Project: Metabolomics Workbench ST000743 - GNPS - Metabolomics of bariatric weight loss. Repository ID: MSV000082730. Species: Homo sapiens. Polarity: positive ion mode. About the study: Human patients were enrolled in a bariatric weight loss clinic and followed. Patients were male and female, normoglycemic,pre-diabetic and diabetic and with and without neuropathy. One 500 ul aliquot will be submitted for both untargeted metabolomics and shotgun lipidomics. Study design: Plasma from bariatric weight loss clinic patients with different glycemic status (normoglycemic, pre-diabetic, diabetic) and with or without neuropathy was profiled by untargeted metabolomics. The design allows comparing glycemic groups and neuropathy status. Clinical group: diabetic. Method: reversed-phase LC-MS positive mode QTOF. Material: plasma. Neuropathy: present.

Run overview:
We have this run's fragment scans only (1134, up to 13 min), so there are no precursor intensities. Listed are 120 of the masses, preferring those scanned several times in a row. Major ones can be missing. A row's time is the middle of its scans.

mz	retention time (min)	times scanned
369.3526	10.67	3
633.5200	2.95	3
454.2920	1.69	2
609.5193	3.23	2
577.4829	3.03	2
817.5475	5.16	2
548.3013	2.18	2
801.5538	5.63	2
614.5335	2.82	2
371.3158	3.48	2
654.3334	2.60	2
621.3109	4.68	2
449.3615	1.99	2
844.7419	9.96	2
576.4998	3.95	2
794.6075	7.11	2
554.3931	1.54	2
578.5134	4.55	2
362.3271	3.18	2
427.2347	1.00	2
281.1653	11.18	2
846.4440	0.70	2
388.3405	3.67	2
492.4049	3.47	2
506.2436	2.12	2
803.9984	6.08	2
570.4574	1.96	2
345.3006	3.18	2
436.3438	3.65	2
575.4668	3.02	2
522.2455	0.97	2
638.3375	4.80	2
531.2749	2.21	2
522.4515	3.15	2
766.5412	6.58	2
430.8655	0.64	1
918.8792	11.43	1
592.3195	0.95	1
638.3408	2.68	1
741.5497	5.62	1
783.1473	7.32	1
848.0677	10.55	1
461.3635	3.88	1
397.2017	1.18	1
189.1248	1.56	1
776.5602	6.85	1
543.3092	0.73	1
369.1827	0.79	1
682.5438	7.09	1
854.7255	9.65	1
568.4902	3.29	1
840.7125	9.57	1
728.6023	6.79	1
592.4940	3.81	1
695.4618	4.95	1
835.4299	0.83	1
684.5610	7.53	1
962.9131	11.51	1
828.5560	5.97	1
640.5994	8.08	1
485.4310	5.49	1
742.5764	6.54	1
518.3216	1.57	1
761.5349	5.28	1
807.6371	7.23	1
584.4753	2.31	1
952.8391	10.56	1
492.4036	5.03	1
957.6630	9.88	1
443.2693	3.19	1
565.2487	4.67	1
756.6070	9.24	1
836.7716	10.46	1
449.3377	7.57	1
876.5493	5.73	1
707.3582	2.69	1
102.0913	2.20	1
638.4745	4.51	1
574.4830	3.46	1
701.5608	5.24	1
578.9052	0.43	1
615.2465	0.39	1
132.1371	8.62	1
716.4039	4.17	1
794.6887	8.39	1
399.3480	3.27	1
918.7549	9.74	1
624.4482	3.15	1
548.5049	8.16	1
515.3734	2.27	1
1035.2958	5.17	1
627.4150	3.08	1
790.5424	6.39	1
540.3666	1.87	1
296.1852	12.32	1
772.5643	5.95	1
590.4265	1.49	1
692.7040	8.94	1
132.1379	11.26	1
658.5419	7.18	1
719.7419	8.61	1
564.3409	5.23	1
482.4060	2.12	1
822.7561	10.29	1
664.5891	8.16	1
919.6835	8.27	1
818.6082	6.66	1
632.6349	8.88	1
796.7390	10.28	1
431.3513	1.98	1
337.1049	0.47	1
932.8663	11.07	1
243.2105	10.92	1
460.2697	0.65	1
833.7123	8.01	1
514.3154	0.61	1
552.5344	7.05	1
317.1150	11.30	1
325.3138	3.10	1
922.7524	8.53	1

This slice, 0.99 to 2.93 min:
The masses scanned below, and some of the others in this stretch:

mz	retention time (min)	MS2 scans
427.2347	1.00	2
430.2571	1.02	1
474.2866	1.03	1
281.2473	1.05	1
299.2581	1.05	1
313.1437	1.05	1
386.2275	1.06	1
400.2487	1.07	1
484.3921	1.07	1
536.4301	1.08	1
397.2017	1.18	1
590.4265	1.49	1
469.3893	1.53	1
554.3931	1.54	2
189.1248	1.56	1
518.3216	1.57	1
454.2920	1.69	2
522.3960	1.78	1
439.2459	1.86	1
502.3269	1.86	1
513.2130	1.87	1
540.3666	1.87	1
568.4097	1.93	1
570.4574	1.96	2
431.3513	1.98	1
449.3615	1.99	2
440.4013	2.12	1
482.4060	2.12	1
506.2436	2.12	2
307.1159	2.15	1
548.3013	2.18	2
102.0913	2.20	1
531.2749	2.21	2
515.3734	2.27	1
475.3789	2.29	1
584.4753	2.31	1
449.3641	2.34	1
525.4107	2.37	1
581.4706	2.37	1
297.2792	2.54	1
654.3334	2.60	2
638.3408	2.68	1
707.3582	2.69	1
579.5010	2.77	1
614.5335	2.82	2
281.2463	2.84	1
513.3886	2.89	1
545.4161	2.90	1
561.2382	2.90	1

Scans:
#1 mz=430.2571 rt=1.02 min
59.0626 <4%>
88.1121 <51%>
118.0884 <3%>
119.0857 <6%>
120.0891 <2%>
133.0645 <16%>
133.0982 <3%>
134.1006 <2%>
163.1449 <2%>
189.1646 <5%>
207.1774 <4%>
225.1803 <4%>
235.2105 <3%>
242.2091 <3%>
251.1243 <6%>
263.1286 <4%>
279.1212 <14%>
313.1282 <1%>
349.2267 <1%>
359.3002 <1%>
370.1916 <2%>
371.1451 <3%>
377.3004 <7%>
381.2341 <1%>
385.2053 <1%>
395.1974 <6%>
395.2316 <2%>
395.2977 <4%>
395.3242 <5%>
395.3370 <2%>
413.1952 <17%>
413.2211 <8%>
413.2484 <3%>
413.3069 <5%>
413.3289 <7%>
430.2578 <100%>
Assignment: Fragments with one fitting formula: 119.0857 C9H11+, 88.1121 C5H14N+. No formula scored well. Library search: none.

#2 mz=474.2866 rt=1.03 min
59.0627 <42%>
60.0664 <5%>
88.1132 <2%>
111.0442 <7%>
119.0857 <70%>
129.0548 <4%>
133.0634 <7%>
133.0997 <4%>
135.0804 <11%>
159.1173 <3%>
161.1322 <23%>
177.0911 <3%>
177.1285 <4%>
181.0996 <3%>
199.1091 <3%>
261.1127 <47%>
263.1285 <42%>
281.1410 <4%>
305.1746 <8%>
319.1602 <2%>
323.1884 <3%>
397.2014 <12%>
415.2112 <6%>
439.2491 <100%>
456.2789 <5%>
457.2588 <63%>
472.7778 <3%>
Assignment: Mass differences fit NH3 to 457.2588, H2O + NH3 to 439.2491. Ion formula probably C27H40NO6+. Estimated probability 0.61.

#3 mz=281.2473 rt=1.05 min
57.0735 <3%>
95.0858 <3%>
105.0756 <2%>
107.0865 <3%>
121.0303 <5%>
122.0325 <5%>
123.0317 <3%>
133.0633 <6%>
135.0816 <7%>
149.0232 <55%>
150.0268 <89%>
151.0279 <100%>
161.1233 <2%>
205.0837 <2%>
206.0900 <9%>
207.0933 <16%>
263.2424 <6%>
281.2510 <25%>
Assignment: Ion formula probably C18H33O2+. The call may need more than this one scan. Much of the strong signal is not assigned to this ion.

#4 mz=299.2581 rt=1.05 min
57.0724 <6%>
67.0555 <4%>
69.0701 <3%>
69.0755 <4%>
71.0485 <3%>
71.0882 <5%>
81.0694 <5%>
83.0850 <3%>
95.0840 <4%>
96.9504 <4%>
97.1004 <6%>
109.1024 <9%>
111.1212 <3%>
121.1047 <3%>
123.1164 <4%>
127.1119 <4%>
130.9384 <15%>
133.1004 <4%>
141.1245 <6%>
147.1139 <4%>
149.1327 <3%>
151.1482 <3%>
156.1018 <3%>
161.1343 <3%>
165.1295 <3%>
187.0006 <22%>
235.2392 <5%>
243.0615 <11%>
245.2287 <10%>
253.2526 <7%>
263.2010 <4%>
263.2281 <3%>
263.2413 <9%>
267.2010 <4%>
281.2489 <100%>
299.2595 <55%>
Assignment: Likely formula C18H34O3 ([M+H]+, ion C18H35O3+). A better scan would help confirm this. Estimated probability 0.75.
Structure candidates for C18H34O3 [M+H]+, most likely first: 10-Oxooctadecanoic acid, CCCCCCCCC(=O)CCCCCCCCC(=O)O 0.10; 12-Oxooctadecanoic acid, CCCCCCC(=O)CCCCCCCCCCC(=O)O 0.06; 4-Oxooctadecanoic acid, CCCCCCCCCCCCCCC(=O)CCC(=O)O 0.03; none of these 0.81

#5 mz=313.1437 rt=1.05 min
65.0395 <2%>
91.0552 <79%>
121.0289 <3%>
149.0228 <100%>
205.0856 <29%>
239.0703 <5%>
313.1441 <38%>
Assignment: [M+H]+ of C19H20O4; probably Benzyl butyl phthalate, CCCCOC(=O)c1ccccc1C(=O)OCc1ccccc1 or a near isomer. Estimated probability 0.81. Class: Benzene and substituted derivatives.
Structure candidates for C19H20O4 [M+H]+, most likely first: Benzyl butyl phthalate, CCCCOC(=O)c1ccccc1C(=O)OCc1ccccc1 0.45; none of these 0.55

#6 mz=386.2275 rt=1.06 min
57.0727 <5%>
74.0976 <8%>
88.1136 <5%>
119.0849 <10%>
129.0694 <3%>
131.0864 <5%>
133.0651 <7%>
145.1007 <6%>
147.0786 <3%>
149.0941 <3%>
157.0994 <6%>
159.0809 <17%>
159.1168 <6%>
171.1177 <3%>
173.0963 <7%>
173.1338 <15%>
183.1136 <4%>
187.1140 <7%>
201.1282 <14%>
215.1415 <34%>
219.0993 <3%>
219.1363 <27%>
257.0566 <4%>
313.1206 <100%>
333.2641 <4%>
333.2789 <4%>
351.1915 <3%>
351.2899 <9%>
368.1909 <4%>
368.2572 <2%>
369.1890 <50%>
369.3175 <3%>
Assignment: Fragments with one fitting formula: 159.1168 C12H15+, 145.1007 C11H13+, 131.0864 C10H11+, 119.0849 C9H11+. No formula scored well. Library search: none.

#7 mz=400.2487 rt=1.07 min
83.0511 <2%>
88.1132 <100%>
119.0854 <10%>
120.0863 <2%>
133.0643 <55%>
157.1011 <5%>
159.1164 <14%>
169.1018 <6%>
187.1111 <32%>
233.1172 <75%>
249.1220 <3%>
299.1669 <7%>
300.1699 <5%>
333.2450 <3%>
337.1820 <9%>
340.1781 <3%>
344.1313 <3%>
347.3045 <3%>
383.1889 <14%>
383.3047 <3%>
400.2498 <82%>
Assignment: Fragments with one fitting formula: 169.1018 C13H13+, 159.1164 C12H15+, 119.0854 C9H11+. No formula scored well. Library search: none.

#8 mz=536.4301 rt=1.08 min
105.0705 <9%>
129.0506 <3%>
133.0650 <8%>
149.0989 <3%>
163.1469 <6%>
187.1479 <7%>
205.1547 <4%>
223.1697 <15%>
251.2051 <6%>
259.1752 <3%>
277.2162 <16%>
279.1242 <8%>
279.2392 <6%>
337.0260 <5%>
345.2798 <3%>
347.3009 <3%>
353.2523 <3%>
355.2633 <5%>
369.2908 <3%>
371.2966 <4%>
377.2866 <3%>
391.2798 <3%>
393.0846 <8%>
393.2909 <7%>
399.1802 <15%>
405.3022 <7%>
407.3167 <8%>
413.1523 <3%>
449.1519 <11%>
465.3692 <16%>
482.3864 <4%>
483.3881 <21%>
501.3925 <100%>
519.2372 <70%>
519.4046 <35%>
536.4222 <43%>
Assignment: Mass differences fit NH3 to 519.4046, H2O + NH3 to 501.3925. Fragments with one fitting formula: 105.0705 C8H9+. No formula scored well. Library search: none.

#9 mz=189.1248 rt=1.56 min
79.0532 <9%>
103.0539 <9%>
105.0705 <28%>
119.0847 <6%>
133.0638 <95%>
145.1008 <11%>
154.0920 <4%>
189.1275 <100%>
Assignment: Fragments with one fitting formula: 145.1008 C11H13+, 119.0847 C9H11+. No formula scored well. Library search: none.

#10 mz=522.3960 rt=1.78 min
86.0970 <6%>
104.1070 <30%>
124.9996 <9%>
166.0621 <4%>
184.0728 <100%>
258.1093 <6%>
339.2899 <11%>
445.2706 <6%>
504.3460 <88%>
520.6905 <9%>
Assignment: Tentatively the lipid LPC O-19:1 (C27H56NO6P, [M+H]+). Estimated probability 0.72.

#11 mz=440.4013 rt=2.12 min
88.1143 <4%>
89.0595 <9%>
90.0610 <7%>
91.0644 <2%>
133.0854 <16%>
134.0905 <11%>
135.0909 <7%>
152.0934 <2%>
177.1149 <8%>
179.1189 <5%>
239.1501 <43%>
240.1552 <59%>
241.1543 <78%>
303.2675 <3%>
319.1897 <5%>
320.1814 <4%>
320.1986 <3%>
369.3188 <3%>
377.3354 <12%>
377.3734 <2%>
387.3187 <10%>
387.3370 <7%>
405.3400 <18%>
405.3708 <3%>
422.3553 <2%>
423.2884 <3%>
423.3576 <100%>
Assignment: Fragments with one fitting formula: 135.0909 C8H11N2+, 89.0595 C4H9O2+. No formula scored well. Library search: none.

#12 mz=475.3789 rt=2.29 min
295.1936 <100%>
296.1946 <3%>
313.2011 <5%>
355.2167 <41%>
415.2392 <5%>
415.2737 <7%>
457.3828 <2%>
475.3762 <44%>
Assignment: Ion formula probably C30H51O4+. Another ion of the same compound would help confirm this. Much of the strong signal is not assigned to this ion.

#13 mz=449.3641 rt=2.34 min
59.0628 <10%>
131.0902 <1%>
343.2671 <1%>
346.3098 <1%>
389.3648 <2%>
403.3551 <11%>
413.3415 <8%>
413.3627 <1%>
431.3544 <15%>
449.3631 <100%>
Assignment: Mass differences fit H2O to 431.3544, 2 H2O to 413.3415. Ion formula probably C28H49O4+. Another ion of the same compound would help confirm this. Estimated probability 0.89.

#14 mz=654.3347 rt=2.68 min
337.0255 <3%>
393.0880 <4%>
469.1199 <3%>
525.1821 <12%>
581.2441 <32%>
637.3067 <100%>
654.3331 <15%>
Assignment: Mass differences fit NH3 to 637.3067. [M+NH4]+ of C33H50O8P2; best candidate, uncertain: CC(C)(C)c1ccc(OP2(=O)OCC3(CO2)COP(=O)(Oc2ccc(C(C)(C)C)cc2C(C)(C)C)OC3)c(C(C)(C)C)c1. Estimated probability 0.63.
Structure candidates for C33H50O8P2 [M+NH4]+, most likely first: CC(C)(C)c1ccc(OP2(=O)OCC3(CO2)COP(=O)(Oc2ccc(C(C)(C)C)cc2C(C)(C)C)OC3)c(C(C)(C)C)c1 0.63; none of these 0.37

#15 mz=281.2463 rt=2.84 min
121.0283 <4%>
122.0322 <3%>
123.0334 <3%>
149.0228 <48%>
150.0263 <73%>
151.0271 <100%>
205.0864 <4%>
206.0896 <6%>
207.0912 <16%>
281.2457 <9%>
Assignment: Ion formula probably C18H33O2+. The call may need more than this one scan. Much of the strong signal is not assigned to this ion.

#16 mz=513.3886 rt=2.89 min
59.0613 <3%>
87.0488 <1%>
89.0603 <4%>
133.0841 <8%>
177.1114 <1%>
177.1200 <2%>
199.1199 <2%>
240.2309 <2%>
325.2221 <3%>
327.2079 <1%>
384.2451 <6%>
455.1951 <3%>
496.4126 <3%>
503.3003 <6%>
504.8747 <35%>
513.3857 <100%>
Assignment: Fragments with one fitting formula: 89.0603 C4H9O2+, 59.0613 C2H7N2+. No formula scored well. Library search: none.

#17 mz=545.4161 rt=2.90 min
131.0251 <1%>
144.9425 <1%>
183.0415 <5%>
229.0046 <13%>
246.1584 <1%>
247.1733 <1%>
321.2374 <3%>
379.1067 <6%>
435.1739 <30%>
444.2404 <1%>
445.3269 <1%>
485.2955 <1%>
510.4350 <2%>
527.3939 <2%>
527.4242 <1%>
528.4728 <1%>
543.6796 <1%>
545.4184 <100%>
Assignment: Ion formula probably C32H58NaO5+. Another ion of the same compound would help confirm this.

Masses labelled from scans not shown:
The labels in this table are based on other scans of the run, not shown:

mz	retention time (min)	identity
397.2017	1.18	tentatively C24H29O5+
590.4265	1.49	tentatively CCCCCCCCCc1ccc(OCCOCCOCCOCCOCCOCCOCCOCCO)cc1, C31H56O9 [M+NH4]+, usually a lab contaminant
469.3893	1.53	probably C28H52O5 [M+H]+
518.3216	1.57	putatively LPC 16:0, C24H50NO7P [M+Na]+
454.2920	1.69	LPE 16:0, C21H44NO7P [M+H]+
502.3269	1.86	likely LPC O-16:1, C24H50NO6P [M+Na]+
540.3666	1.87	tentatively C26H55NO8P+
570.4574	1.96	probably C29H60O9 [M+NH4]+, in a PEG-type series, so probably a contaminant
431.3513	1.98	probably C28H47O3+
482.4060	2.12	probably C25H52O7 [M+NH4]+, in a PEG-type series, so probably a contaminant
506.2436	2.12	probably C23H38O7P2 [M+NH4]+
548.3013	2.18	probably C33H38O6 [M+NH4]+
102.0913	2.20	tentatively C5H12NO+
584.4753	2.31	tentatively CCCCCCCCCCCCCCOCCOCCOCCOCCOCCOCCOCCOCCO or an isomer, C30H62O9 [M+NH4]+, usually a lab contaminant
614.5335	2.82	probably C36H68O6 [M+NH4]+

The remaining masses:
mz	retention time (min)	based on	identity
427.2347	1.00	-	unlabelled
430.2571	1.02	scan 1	unlabelled
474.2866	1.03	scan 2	tentatively C27H40NO6+
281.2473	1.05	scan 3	tentatively C18H33O2+ (the spectrum may be mixed)
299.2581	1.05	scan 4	probably C18H34O3 [M+H]+
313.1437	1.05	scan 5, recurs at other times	likely Benzyl butyl phthalate or an isomer, C19H20O4 [M+H]+, usually a lab contaminant (perhaps background, or a peak's tail)
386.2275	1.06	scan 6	unlabelled
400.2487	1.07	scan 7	unlabelled
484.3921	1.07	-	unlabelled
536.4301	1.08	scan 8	unlabelled
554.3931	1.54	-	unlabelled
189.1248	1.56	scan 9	unlabelled
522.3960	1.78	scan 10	tentatively LPC O-19:1, C27H56NO6P [M+H]+
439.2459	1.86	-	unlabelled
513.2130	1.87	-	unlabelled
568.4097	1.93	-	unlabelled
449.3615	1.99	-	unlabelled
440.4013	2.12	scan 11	unlabelled
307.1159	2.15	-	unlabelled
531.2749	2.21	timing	probably [M+H]+ of the molecule that gives 548.3013 (C33H38O6)
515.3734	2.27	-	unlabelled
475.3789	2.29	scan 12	tentatively C30H51O4+ (the spectrum may be mixed)
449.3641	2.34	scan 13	tentatively C28H49O4+
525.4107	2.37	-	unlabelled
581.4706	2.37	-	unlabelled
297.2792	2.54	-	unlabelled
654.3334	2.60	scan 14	tentatively CC(C)(C)c1ccc(OP2(=O)OCC3(CO2)COP(=O)(Oc2ccc(C(C)(C)C)cc2C(C)(C)C)OC3)c(C(C)(C)C)c1, C33H50O8P2 [M+NH4]+, usually a lab contaminant
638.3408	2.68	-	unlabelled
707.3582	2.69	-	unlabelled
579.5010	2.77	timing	probably [M+H-H2O]+ of the molecule that gives 614.5335 (C36H68O6)
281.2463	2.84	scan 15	tentatively C18H33O2+ (the spectrum may be mixed)
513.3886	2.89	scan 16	unlabelled
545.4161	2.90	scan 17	tentatively C32H58NaO5+
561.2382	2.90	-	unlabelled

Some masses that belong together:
- At 2.18 min, 2 masses probably come from one molecule, C33H38O6: 548.3013 [M+NH4]+ and 531.2749 [M+H]+.
- At 2.82 min, 2 masses probably come from one molecule, C36H68O6: 614.5335 [M+NH4]+ and 579.5010 [M+H-H2O]+.